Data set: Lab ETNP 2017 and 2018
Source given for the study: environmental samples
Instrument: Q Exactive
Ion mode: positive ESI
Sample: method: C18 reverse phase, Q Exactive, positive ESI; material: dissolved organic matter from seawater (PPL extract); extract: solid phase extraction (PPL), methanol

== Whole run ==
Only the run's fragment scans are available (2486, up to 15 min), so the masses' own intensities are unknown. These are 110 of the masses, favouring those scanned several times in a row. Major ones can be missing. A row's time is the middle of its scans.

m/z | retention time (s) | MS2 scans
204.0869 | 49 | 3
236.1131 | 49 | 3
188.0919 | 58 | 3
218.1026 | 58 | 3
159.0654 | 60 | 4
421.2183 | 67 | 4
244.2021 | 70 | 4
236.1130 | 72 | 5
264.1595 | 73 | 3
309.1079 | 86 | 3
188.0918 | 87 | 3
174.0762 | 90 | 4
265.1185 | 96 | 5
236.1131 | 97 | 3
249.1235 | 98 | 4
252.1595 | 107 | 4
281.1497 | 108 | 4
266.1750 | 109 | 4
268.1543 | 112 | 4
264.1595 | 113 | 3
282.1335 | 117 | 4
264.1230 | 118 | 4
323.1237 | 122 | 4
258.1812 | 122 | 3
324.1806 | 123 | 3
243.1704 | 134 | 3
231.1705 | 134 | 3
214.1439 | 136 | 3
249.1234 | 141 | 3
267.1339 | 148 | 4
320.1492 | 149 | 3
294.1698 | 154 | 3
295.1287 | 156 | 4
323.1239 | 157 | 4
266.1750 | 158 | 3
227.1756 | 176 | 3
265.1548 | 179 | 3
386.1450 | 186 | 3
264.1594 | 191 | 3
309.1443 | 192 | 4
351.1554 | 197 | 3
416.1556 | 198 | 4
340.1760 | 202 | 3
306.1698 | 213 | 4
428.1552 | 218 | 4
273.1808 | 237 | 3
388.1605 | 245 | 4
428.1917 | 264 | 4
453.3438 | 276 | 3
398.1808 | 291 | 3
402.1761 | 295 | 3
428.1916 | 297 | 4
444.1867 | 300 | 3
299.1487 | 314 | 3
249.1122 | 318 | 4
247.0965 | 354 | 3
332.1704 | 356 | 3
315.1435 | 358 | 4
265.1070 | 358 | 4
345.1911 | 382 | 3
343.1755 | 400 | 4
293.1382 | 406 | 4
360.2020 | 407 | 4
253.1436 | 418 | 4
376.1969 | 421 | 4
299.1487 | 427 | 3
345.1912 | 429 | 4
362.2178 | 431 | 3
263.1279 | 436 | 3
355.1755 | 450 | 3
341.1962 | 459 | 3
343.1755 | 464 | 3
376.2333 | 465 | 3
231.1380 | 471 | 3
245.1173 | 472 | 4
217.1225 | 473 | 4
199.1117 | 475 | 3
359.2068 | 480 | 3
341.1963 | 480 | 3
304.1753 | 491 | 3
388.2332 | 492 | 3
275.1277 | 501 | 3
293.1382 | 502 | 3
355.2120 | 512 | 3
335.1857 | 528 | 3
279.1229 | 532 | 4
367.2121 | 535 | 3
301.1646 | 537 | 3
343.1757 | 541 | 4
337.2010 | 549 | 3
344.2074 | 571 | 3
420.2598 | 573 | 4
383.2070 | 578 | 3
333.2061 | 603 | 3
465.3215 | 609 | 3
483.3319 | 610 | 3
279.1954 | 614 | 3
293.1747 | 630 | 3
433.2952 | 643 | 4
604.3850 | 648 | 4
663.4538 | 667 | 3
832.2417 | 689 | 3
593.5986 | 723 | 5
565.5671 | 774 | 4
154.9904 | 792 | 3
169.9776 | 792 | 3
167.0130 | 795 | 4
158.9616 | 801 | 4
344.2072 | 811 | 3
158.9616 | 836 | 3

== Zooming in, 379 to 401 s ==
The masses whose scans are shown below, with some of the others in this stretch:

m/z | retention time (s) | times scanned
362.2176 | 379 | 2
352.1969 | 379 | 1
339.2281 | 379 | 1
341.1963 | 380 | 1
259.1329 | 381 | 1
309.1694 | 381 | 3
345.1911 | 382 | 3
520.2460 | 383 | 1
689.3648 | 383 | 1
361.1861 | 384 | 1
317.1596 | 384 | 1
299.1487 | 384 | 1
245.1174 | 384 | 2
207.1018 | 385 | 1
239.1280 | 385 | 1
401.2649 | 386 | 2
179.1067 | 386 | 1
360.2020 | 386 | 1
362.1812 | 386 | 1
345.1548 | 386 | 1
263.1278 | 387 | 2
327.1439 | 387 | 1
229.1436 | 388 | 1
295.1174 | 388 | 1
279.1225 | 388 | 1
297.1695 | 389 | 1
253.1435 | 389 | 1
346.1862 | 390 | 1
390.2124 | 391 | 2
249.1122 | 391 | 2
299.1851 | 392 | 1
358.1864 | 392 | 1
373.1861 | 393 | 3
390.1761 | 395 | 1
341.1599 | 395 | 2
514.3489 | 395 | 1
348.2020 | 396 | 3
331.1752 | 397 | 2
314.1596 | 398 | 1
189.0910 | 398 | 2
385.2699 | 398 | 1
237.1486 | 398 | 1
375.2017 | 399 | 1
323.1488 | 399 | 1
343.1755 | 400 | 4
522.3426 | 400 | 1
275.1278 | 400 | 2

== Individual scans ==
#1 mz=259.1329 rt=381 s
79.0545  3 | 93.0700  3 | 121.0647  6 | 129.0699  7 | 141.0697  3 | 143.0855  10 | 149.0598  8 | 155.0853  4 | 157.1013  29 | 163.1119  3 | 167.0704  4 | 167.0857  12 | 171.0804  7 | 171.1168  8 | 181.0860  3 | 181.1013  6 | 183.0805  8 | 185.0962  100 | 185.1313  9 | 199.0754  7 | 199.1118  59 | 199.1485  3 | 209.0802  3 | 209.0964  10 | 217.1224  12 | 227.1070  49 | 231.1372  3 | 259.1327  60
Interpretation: Composition C16H19O3+; not identified further.
Assigned peaks:
- 121.0647 = C8H9O+
- 129.0699 = C10H9+
- 143.0855 = C11H11+
- 149.0598 = C9H9O2+
- 157.1013 = C12H13+
- 167.0857 = C13H11+
- 171.0804 = C12H11O+
- 171.1168 = C13H15+
- 181.1013 = C14H13+
- 183.0805 = C13H11O+
- 185.0962 = C13H13O+
- 199.0754 = C13H11O2+
- 199.1118 = C14H15O+
- 209.0964 = C15H13O+
- 217.1224 = C14H17O2+
- 227.1070 = C15H15O2+
- 259.1327 = precursor

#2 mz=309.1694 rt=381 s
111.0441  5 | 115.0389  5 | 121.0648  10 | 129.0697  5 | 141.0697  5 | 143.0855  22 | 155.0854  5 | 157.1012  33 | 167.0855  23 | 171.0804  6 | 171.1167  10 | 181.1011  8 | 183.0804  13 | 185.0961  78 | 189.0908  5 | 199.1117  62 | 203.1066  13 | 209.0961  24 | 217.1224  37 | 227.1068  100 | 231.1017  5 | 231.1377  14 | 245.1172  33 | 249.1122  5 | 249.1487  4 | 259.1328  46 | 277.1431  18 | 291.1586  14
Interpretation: Likely formula C17H24O5 ([M+H]+, ion C17H25O5+).
Assigned peaks:
- 111.0441 = C6H7O2+
- 115.0389 = C5H7O3+
- 121.0648 = C8H9O+
- 129.0697 = C10H9+
- 141.0697 = C11H9+
- 143.0855 = C11H11+
- 155.0854 = C12H11+
- 157.1012 = C12H13+
- 167.0855 = C13H11+
- 171.1167 = C13H15+
- 181.1011 = C14H13+
- 189.0908 = C12H13O2+
- 199.1117 = C14H15O+
- 203.1066 = C13H15O2+
- 209.0961 = C15H13O+
- 217.1224 = C14H17O2+
- 227.1068 = C15H15O2+
- 231.1017 = C14H15O3+
- 231.1377 = C15H19O2+
- 245.1172 = C15H17O3+
- 249.1122 = C14H17O4+
- 249.1487 = C15H21O3+
- 259.1328 = C16H19O3+
- 277.1431 = C16H21O4+
- 291.1586 = C17H23O4+

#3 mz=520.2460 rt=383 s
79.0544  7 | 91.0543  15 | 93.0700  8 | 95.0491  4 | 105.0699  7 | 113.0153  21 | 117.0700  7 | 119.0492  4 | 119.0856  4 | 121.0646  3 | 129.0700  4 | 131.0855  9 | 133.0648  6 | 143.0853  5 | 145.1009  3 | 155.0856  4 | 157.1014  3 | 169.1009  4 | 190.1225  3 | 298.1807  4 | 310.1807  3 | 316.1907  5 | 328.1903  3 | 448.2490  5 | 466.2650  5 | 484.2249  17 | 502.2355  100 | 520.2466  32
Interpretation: Mass differences fit H2O to 502.2355, 2 H2O to 484.2249. Ranked ion formulas (unconfirmed): C27H39NO7P+ 0.80; C32H35NNaO4+ 0.11. The first would be C27H38NO7P as [M+H]+. If C27H39NO7P+: fragments: 502.2355 C27H37NO6P+, 484.2249 C27H35NO5P+, 316.1907 C19H26NO3+, 143.0853 C11H11+, 133.0648 C9H9O+, 131.0855 C10H11+, 129.0700 C10H9+, 119.0492 C8H7O+, 117.0700 C9H9+, 105.0699 C8H9+, 95.0491 C6H7O+, 93.0700 C7H9+, 91.0543 C7H7+, 79.0544 C6H7+. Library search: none.

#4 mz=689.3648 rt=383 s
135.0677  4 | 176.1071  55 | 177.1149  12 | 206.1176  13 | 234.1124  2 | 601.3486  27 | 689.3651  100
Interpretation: Ranked ion formulas (unconfirmed): C36H53N2O11+ 0.27. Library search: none.

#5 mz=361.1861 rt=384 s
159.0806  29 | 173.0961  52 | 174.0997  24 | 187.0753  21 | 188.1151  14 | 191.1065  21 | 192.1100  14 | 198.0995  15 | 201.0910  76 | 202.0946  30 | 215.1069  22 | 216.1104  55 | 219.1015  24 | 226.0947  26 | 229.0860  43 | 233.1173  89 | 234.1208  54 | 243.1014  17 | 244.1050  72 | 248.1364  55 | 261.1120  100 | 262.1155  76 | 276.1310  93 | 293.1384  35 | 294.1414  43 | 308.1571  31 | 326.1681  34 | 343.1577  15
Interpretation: Likely formula C17H28O8 ([M+H]+, ion C17H29O8+). Some main peaks are unassigned, so the spectrum may be mixed.

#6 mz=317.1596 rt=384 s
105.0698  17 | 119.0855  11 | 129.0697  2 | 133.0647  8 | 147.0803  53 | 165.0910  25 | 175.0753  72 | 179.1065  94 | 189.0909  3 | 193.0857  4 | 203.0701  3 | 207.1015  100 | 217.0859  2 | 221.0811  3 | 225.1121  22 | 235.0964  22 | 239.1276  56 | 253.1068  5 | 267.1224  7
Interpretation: Likely formula C15H24O7 ([M+H]+, ion C15H25O7+).
Assigned peaks:
- 105.0698 = C8H9+
- 119.0855 = C9H11+
- 133.0647 = C9H9O+
- 147.0803 = C10H11O+
- 165.0910 = C10H13O2+
- 179.1065 = C11H15O2+
- 207.1015 = C12H15O3+
- 225.1121 = C12H17O4+
- 235.0964 = C13H15O4+
- 239.1276 = C13H19O4+
- 253.1068 = C13H17O5+
- 267.1224 = C14H19O5+

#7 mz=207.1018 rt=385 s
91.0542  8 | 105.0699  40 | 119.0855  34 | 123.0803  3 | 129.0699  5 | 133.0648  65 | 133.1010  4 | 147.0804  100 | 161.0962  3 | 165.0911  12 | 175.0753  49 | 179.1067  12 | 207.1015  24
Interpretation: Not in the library, but it fragments like 5-Methylmellein (Cc1ccc(O)c2c1CC(C)OC2=O) offset by +14.0157 = +CH2. Likely C12H14O3, observed as [M+H]+. The scaffold is a hypothesis.
Assigned peaks:
- 91.0542 = C7H7+
- 105.0699 = C8H9+
- 119.0855 = C9H11+
- 123.0803 = C8H11O+
- 129.0699 = C10H9+
- 133.1010 = C10H13+
- 147.0804 = C10H11O+
- 161.0962 = C11H13O+
- 165.0911 = C10H13O2+
- 175.0753 = C11H11O2+
- 179.1067 = C11H15O2+
- 207.1015 = precursor

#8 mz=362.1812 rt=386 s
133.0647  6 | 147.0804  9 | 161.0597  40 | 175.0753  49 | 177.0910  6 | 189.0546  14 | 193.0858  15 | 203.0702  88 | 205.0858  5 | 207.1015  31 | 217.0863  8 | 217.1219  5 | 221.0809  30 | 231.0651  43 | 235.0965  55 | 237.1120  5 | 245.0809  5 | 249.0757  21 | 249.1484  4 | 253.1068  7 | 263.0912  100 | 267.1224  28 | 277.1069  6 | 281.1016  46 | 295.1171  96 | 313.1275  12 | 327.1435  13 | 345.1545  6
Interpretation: Tentatively COC(=O)CC1C2C(OC)OCC2(C)C(C)(C(=O)OC)C1C(=O)O or a related isomer (C16H24O8, [M+NH4]+).
Assigned peaks:
- 133.0647 = C9H9O+
- 147.0804 = C10H11O+
- 161.0597 = C10H9O2+
- 175.0753 = C11H11O2+
- 177.0910 = C11H13O2+
- 189.0546 = C11H9O3+
- 193.0858 = C11H13O3+
- 217.0863 = C13H13O3+
- 217.1219 = C14H17O2+
- 231.0651 = C13H11O4+
- 235.0965 = C13H15O4+
- 237.1120 = C13H17O4+
- 245.0809 = C14H13O4+
- 249.0757 = C13H13O5+
- 249.1484 = C15H21O3+
- 253.1068 = C13H17O5+
- 263.0912 = C14H15O5+
- 267.1224 = C14H19O5+
- 277.1069 = C15H17O5+
- 281.1016 = C14H17O6+
- 295.1171 = C15H19O6+
- 313.1275 = C15H21O7+
- 327.1435 = C16H23O7+
- 345.1545 = C16H25O8+
Chance of each structure for C16H24O8 [M+NH4]+:
- 0.10 COC(=O)CC1C2C(OC)OCC2(C)C(C)(C(=O)OC)C1C(=O)O
- 0.90 something else

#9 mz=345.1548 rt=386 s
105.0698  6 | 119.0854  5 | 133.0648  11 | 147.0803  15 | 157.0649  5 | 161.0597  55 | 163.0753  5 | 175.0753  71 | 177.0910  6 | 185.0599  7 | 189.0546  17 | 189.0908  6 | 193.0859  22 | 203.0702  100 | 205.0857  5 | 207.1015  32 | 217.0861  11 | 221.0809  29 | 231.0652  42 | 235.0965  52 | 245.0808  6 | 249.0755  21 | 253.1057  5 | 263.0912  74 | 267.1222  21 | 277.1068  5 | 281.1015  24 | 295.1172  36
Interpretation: Appears at about the same time as scan 8, and the two masses fit one molecule, C16H24O8, as [M+NH4]+ there and [M+H]+ here. The ion is then C16H25O8+.
Assigned peaks:
- 105.0698 = C8H9+
- 119.0854 = C9H11+
- 133.0648 = C9H9O+
- 147.0803 = C10H11O+
- 157.0649 = C11H9O+
- 161.0597 = C10H9O2+
- 163.0753 = C10H11O2+
- 175.0753 = C11H11O2+
- 177.0910 = C11H13O2+
- 185.0599 = C12H9O2+
- 189.0546 = C11H9O3+
- 189.0908 = C12H13O2+
- 193.0859 = C11H13O3+
- 207.1015 = C12H15O3+
- 217.0861 = C13H13O3+
- 231.0652 = C13H11O4+
- 235.0965 = C13H15O4+
- 245.0808 = C14H13O4+
- 249.0755 = C13H13O5+
- 263.0912 = C14H15O5+
- 267.1222 = C14H19O5+
- 277.1068 = C15H17O5+
- 281.1015 = C14H17O6+
- 295.1172 = C15H19O6+

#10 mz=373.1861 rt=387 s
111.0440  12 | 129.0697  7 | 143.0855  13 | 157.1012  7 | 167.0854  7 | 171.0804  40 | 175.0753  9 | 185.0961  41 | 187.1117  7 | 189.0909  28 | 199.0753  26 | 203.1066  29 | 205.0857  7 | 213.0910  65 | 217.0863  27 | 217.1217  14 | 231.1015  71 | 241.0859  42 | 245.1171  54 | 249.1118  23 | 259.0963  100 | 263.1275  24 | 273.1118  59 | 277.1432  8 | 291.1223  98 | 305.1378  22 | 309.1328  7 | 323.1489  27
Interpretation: Likely formula C18H28O8 ([M+H]+, ion C18H29O8+).
Assigned peaks:
- 111.0440 = C6H7O2+
- 129.0697 = C10H9+
- 143.0855 = C11H11+
- 157.1012 = C12H13+
- 167.0854 = C13H11+
- 171.0804 = C12H11O+
- 175.0753 = C11H11O2+
- 185.0961 = C13H13O+
- 187.1117 = C13H15O+
- 189.0909 = C12H13O2+
- 199.0753 = C13H11O2+
- 203.1066 = C13H15O2+
- 205.0857 = C12H13O3+
- 241.0859 = C15H13O3+
- 245.1171 = C15H17O3+
- 259.0963 = C15H15O4+
- 263.1275 = C15H19O4+
- 273.1118 = C16H17O4+
- 277.1432 = C16H21O4+
- 291.1223 = C16H19O5+
- 305.1378 = C17H21O5+
- 309.1328 = C16H21O6+
- 323.1489 = C17H23O6+

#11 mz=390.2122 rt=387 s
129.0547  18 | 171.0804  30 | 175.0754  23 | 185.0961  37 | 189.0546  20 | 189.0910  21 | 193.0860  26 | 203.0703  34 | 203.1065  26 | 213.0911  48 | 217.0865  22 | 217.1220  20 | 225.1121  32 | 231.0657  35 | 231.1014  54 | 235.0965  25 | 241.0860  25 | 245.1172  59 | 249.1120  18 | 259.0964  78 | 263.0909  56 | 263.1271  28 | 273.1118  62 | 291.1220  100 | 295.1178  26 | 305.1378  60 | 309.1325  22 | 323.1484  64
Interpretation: Comes out with scan 10, and the two masses fit one molecule, C18H28O8, as [M+H]+ there and [M+NH4]+ here. That would make the ion C18H32NO8+.
Assigned peaks:
- 129.0547 = C6H9O3+
- 171.0804 = C12H11O+
- 175.0754 = C11H11O2+
- 185.0961 = C13H13O+
- 189.0546 = C11H9O3+
- 189.0910 = C12H13O2+
- 193.0860 = C11H13O3+
- 203.0703 = C12H11O3+
- 203.1065 = C13H15O2+
- 213.0911 = C14H13O2+
- 225.1121 = C12H17O4+
- 245.1172 = C15H17O3+
- 259.0964 = C15H15O4+
- 263.1271 = C15H19O4+
- 273.1118 = C16H17O4+
- 291.1220 = C16H19O5+
- 295.1178 = C15H19O6+
- 305.1378 = C17H21O5+
- 309.1325 = C16H21O6+
- 323.1484 = C17H23O6+

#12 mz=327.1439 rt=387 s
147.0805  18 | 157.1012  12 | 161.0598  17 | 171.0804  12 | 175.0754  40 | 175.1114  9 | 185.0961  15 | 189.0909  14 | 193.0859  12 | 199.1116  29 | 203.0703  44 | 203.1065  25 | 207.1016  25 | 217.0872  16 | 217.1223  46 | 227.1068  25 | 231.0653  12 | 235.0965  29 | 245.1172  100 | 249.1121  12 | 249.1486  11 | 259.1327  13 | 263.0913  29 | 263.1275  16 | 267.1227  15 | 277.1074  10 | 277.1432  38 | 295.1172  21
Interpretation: Appears at about the same time as scan 8, and together they fit one molecule, C16H24O8, as [M+NH4]+ there and [M+H-H2O]+ here. The ion is then C16H23O7+.
Assigned peaks:
- 147.0805 = C10H11O+
- 157.1012 = C12H13+
- 161.0598 = C10H9O2+
- 171.0804 = C12H11O+
- 175.0754 = C11H11O2+
- 175.1114 = C12H15O+
- 185.0961 = C13H13O+
- 189.0909 = C12H13O2+
- 193.0859 = C11H13O3+
- 199.1116 = C14H15O+
- 203.1065 = C13H15O2+
- 207.1016 = C12H15O3+
- 217.1223 = C14H17O2+
- 227.1068 = C15H15O2+
- 231.0653 = C13H11O4+
- 235.0965 = C13H15O4+
- 245.1172 = C15H17O3+
- 249.1121 = C14H17O4+
- 249.1486 = C15H21O3+
- 263.0913 = C14H15O5+
- 263.1275 = C15H19O4+
- 267.1227 = C14H19O5+
- 277.1074 = C15H17O5+
- 295.1172 = C15H19O6+

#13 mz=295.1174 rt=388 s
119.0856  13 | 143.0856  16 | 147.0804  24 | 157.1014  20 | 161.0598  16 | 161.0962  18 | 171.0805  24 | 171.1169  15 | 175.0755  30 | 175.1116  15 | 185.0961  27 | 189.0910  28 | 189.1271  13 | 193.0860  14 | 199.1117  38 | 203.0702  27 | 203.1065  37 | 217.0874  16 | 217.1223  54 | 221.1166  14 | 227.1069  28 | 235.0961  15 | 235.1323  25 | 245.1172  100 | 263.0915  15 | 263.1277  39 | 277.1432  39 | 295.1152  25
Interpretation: Composition C15H19O6+; not identified further.
Assigned peaks:
- 119.0856 = C9H11+
- 143.0856 = C11H11+
- 147.0804 = C10H11O+
- 157.1014 = C12H13+
- 161.0598 = C10H9O2+
- 161.0962 = C11H13O+
- 171.0805 = C12H11O+
- 171.1169 = C13H15+
- 175.0755 = C11H11O2+
- 175.1116 = C12H15O+
- 185.0961 = C13H13O+
- 189.0910 = C12H13O2+
- 189.1271 = C13H17O+
- 193.0860 = C11H13O3+
- 199.1117 = C14H15O+
- 203.0702 = C12H11O3+
- 203.1065 = C13H15O2+
- 217.1223 = C14H17O2+
- 221.1166 = C13H17O3+
- 235.0961 = C13H15O4+
- 263.0915 = C14H15O5+
- 295.1152 = precursor

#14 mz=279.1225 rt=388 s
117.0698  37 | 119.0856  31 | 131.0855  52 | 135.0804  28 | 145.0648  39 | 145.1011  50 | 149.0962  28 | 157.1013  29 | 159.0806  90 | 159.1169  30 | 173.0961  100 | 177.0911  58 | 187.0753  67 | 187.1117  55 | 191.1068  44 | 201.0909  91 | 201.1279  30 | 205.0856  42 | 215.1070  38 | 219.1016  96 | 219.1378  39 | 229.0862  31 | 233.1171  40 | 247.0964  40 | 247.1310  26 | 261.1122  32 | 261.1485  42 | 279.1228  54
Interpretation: Composition C15H19O5+; not identified further.
Assigned peaks:
- 117.0698 = C9H9+
- 119.0856 = C9H11+
- 131.0855 = C10H11+
- 135.0804 = C9H11O+
- 145.0648 = C10H9O+
- 149.0962 = C10H13O+
- 157.1013 = C12H13+
- 159.0806 = C11H11O+
- 159.1169 = C12H15+
- 173.0961 = C12H13O+
- 177.0911 = C11H13O2+
- 187.0753 = C12H11O2+
- 187.1117 = C13H15O+
- 191.1068 = C12H15O2+
- 201.0909 = C13H13O2+
- 201.1279 = C14H17O+
- 205.0856 = C12H13O3+
- 215.1070 = C14H15O2+
- 219.1016 = C13H15O3+
- 229.0862 = C14H13O3+
- 233.1171 = C14H17O3+
- 247.0964 = C14H15O4+
- 261.1122 = C15H17O4+
- 279.1228 = precursor

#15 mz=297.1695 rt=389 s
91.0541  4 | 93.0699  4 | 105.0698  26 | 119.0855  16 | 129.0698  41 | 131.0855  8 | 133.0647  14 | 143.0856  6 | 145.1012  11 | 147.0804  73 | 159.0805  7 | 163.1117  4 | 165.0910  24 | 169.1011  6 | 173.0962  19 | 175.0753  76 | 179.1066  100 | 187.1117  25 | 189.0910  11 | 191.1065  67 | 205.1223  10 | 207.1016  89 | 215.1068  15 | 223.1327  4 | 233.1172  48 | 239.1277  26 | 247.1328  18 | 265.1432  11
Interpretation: Tentative composition C16H25O5+.
Assigned peaks:
- 93.0699 = C7H9+
- 105.0698 = C8H9+
- 119.0855 = C9H11+
- 129.0698 = C10H9+
- 131.0855 = C10H11+
- 133.0647 = C9H9O+
- 143.0856 = C11H11+
- 147.0804 = C10H11O+
- 159.0805 = C11H11O+
- 163.1117 = C11H15O+
- 165.0910 = C10H13O2+
- 169.1011 = C13H13+
- 179.1066 = C11H15O2+
- 187.1117 = C13H15O+
- 191.1065 = C12H15O2+
- 205.1223 = C13H17O2+
- 207.1016 = C12H15O3+
- 215.1068 = C14H15O2+
- 233.1172 = C14H17O3+
- 239.1277 = C13H19O4+
- 247.1328 = C15H19O3+
- 265.1432 = C15H21O4+

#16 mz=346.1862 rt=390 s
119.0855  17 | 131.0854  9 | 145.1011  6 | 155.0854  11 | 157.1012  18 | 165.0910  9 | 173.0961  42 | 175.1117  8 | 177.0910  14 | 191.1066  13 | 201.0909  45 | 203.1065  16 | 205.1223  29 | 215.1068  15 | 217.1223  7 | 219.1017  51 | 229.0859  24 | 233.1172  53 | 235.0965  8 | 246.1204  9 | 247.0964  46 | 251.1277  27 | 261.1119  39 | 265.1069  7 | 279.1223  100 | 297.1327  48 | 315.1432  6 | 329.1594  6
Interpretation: Likely formula C16H24O7 ([M+NH4]+, ion C16H28NO7+).
Assigned peaks:
- 119.0855 = C9H11+
- 131.0854 = C10H11+
- 155.0854 = C12H11+
- 157.1012 = C12H13+
- 165.0910 = C10H13O2+
- 173.0961 = C12H13O+
- 175.1117 = C12H15O+
- 177.0910 = C11H13O2+
- 201.0909 = C13H13O2+
- 203.1065 = C13H15O2+
- 205.1223 = C13H17O2+
- 215.1068 = C14H15O2+
- 217.1223 = C14H17O2+
- 219.1017 = C13H15O3+
- 229.0859 = C14H13O3+
- 233.1172 = C14H17O3+
- 235.0965 = C13H15O4+
- 247.0964 = C14H15O4+
- 251.1277 = C14H19O4+
- 261.1119 = C15H17O4+
- 265.1069 = C14H17O5+
- 279.1223 = C15H19O5+
- 297.1327 = C15H21O6+
- 315.1432 = C15H23O7+
- 329.1594 = C16H25O7+

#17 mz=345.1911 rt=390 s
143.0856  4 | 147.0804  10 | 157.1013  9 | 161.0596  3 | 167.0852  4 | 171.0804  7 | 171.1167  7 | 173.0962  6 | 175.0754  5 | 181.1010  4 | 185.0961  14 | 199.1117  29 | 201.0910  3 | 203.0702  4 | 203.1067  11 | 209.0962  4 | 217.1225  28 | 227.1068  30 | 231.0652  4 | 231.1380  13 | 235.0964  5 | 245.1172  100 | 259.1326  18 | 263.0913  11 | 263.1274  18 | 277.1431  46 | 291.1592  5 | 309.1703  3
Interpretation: Likely formula C17H28O7 ([M+H]+, ion C17H29O7+).
Assigned peaks:
- 147.0804 = C10H11O+
- 157.1013 = C12H13+
- 171.0804 = C12H11O+
- 171.1167 = C13H15+
- 173.0962 = C12H13O+
- 175.0754 = C11H11O2+
- 181.1010 = C14H13+
- 185.0961 = C13H13O+
- 199.1117 = C14H15O+
- 217.1225 = C14H17O2+
- 227.1068 = C15H15O2+
- 231.1380 = C15H19O2+
- 245.1172 = C15H17O3+
- 259.1326 = C16H19O3+
- 263.1274 = C15H19O4+
- 277.1431 = C16H21O4+
- 291.1592 = C17H23O4+

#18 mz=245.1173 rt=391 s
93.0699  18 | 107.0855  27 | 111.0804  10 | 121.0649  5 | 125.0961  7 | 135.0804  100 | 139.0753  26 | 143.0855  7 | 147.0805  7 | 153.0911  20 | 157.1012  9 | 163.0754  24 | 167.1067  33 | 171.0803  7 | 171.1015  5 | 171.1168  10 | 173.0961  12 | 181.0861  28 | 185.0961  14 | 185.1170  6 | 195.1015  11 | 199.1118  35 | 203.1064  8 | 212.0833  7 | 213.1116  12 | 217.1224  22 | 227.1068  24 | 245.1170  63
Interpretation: Composition C15H17O3+; not identified further.
Assigned peaks:
- 93.0699 = C7H9+
- 107.0855 = C8H11+
- 111.0804 = C7H11O+
- 121.0649 = C8H9O+
- 125.0961 = C8H13O+
- 135.0804 = C9H11O+
- 139.0753 = C8H11O2+
- 143.0855 = C11H11+
- 147.0805 = C10H11O+
- 153.0911 = C9H13O2+
- 157.1012 = C12H13+
- 163.0754 = C10H11O2+
- 171.0803 = C12H11O+
- 171.1168 = C13H15+
- 173.0961 = C12H13O+
- 181.0861 = C10H13O3+
- 185.0961 = C13H13O+
- 195.1015 = C11H15O3+
- 199.1118 = C14H15O+
- 203.1064 = C13H15O2+
- 217.1224 = C14H17O2+
- 227.1068 = C15H15O2+
- 245.1170 = precursor

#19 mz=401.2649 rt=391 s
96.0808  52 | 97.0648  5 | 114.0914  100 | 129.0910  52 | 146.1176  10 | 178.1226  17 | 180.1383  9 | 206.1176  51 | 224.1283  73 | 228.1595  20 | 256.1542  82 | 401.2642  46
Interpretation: [M+H]+ of C20H36N2O6; best candidate, uncertain: COC(=O)CCCCCNC(=O)CCCCC(=O)NCCCCCC(=O)OC.
Assigned peaks:
- 96.0808 = C6H10N+
- 97.0648 = C6H9O+
- 114.0914 = C6H12NO+
- 129.0910 = C7H13O2+
- 146.1176 = C7H16NO2+
- 178.1226 = C11H16NO+
- 180.1383 = C11H18NO+
- 206.1176 = C12H16NO2+
- 224.1283 = C12H18NO3+
- 228.1595 = C12H22NO3+
- 256.1542 = C13H22NO4+
- 401.2642 = precursor
Chance of each structure for C20H36N2O6 [M+H]+:
- 0.63 COC(=O)CCCCCNC(=O)CCCCC(=O)NCCCCCC(=O)OC
- 0.37 something else

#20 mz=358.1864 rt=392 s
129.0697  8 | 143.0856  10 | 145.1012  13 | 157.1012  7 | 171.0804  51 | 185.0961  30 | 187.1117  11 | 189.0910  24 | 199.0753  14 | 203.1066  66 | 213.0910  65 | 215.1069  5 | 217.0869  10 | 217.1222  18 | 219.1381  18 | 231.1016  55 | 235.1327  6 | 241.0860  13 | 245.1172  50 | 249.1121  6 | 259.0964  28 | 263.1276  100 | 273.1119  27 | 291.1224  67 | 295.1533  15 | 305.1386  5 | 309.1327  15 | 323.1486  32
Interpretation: Composition C17H28NO7+; not identified further.
Assigned peaks:
- 129.0697 = C10H9+
- 143.0856 = C11H11+
- 157.1012 = C12H13+
- 171.0804 = C12H11O+
- 185.0961 = C13H13O+
- 187.1117 = C13H15O+
- 189.0910 = C12H13O2+
- 213.0910 = C14H13O2+
- 215.1069 = C14H15O2+
- 217.1222 = C14H17O2+
- 219.1381 = C14H19O2+
- 231.1016 = C14H15O3+
- 235.1327 = C14H19O3+
- 241.0860 = C15H13O3+
- 245.1172 = C15H17O3+
- 249.1121 = C14H17O4+
- 259.0964 = C15H15O4+
- 263.1276 = C15H19O4+
- 273.1119 = C16H17O4+
- 291.1224 = C16H19O5+
- 295.1533 = C16H23O5+
- 305.1386 = C17H21O5+
- 309.1327 = C16H21O6+
- 323.1486 = C17H23O6+

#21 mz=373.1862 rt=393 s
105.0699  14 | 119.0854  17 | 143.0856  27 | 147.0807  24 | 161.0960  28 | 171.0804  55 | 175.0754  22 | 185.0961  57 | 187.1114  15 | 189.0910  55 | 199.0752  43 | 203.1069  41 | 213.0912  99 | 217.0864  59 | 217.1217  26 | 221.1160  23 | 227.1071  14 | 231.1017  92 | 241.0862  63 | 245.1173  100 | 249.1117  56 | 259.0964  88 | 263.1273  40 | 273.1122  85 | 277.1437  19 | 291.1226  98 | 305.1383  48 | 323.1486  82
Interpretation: Likely formula C18H28O8 ([M+H]+, ion C18H29O8+).
Assigned peaks:
- 105.0699 = C8H9+
- 119.0854 = C9H11+
- 143.0856 = C11H11+
- 147.0807 = C10H11O+
- 161.0960 = C11H13O+
- 171.0804 = C12H11O+
- 175.0754 = C11H11O2+
- 185.0961 = C13H13O+
- 187.1114 = C13H15O+
- 189.0910 = C12H13O2+
- 199.0752 = C13H11O2+
- 203.1069 = C13H15O2+
- 227.1071 = C15H15O2+
- 241.0862 = C15H13O3+
- 245.1173 = C15H17O3+
- 259.0964 = C15H15O4+
- 263.1273 = C15H19O4+
- 273.1122 = C16H17O4+
- 277.1437 = C16H21O4+
- 291.1226 = C16H19O5+
- 305.1383 = C17H21O5+
- 323.1486 = C17H23O6+

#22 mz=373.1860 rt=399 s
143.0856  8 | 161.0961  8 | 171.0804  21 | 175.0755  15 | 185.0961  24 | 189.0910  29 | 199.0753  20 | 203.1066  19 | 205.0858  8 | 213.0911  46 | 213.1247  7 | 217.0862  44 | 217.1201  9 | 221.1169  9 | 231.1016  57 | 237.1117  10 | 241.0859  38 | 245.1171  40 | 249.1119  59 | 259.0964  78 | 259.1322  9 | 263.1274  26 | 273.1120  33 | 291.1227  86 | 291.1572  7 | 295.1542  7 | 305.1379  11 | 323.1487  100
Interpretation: Likely formula C18H28O8 ([M+H]+, ion C18H29O8+).
Assigned peaks:
- 143.0856 = C11H11+
- 161.0961 = C11H13O+
- 171.0804 = C12H11O+
- 175.0755 = C11H11O2+
- 185.0961 = C13H13O+
- 189.0910 = C12H13O2+
- 199.0753 = C13H11O2+
- 203.1066 = C13H15O2+
- 205.0858 = C12H13O3+
- 221.1169 = C13H17O3+
- 237.1117 = C13H17O4+
- 241.0859 = C15H13O3+
- 245.1171 = C15H17O3+
- 259.0964 = C15H15O4+
- 259.1322 = C16H19O3+
- 263.1274 = C15H19O4+
- 273.1120 = C16H17O4+
- 291.1227 = C16H19O5+
- 295.1542 = C16H23O5+
- 305.1379 = C17H21O5+
- 323.1487 = C17H23O6+

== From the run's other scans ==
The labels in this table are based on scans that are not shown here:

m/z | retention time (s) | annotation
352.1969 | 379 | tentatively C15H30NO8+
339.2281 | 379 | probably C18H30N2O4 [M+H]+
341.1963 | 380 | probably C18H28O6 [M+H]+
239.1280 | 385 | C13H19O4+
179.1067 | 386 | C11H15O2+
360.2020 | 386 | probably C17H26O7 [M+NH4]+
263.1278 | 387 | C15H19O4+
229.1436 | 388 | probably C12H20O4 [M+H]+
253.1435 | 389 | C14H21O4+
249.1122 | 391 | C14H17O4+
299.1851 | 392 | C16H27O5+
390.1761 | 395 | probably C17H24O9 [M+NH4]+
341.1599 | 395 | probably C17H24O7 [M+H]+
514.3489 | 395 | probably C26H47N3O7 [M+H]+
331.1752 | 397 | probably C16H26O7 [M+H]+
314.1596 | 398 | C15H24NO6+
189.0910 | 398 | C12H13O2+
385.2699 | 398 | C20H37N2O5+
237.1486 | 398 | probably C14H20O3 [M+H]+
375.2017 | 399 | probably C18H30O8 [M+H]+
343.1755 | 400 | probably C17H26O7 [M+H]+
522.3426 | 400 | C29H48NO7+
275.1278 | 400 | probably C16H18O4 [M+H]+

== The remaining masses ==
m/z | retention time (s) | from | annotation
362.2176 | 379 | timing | probably [M+NH4]+ of the molecule that gives 345.1911 (C17H28O7)
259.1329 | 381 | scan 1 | C16H19O3+
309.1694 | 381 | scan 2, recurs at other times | probably C17H24O5 [M+H]+ (perhaps background, or a peak's tail)
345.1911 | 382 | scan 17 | probably C17H28O7 [M+H]+
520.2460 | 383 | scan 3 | no label
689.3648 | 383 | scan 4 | no label
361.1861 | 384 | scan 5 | probably C17H28O8 [M+H]+ (the spectrum may be mixed)
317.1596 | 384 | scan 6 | probably C15H24O7 [M+H]+
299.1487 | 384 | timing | probably [M+H-H2O]+ of the molecule that gives 317.1596 (C15H24O7)
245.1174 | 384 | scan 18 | C15H17O3+
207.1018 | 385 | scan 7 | probably C12H14O3 [M+H]+
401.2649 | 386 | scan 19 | tentatively COC(=O)CCCCCNC(=O)CCCCC(=O)NCCCCCC(=O)OC, C20H36N2O6 [M+H]+, usually a lab contaminant
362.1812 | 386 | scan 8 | tentatively COC(=O)CC1C2C(OC)OCC2(C)C(C)(C(=O)OC)C1C(=O)O or an isomer, C16H24O8 [M+NH4]+
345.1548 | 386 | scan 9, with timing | probably [M+H]+ of the molecule that gives 362.1812 (C16H24O8)
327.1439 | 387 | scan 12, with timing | probably [M+H-H2O]+ of the molecule that gives 362.1812 (C16H24O8)
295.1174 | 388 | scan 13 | C15H19O6+
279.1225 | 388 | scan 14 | C15H19O5+
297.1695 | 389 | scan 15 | tentatively C16H25O5+
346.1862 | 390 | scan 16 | probably C16H24O7 [M+NH4]+
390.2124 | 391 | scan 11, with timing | probably [M+NH4]+ of the molecule that gives 373.1861 (C18H28O8)
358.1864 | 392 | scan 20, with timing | probably [M+NH4]+ of the molecule that gives 341.1599 (C17H24O7)
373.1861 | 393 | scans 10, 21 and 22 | probably C18H28O8 [M+H]+
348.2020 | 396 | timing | probably [M+NH4]+ of the molecule that gives 331.1752 (C16H26O7)
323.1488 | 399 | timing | probably [M+H-H2O]+ of the molecule that gives 341.1599 (C17H24O7)

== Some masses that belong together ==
- At 382 s, 2 masses probably come from one molecule, C17H28O7: 345.1911 [M+H]+ and 362.2176 [M+NH4]+.
- At 384 s, 2 masses probably come from one molecule, C15H24O7: 317.1596 [M+H]+ and 299.1487 [M+H-H2O]+.
- At 386 s, 3 masses probably come from one molecule, tentatively COC(=O)CC1C2C(OC)OCC2(C)C(C)(C(=O)OC)C1C(=O)O or an isomer (C16H24O8): 362.1812 [M+NH4]+, 345.1548 [M+H]+ and 327.1439 [M+H-H2O]+.
- At 393 s, 2 masses probably come from one molecule, C18H28O8: 373.1861 [M+H]+ and 390.2124 [M+NH4]+.
- At 395 s, 3 masses probably come from one molecule, C17H24O7: 341.1599 [M+H]+, 358.1864 [M+NH4]+ and 323.1488 [M+H-H2O]+.
- At 397 s, 2 masses probably come from one molecule, C16H26O7: 331.1752 [M+H]+ and 348.2020 [M+NH4]+.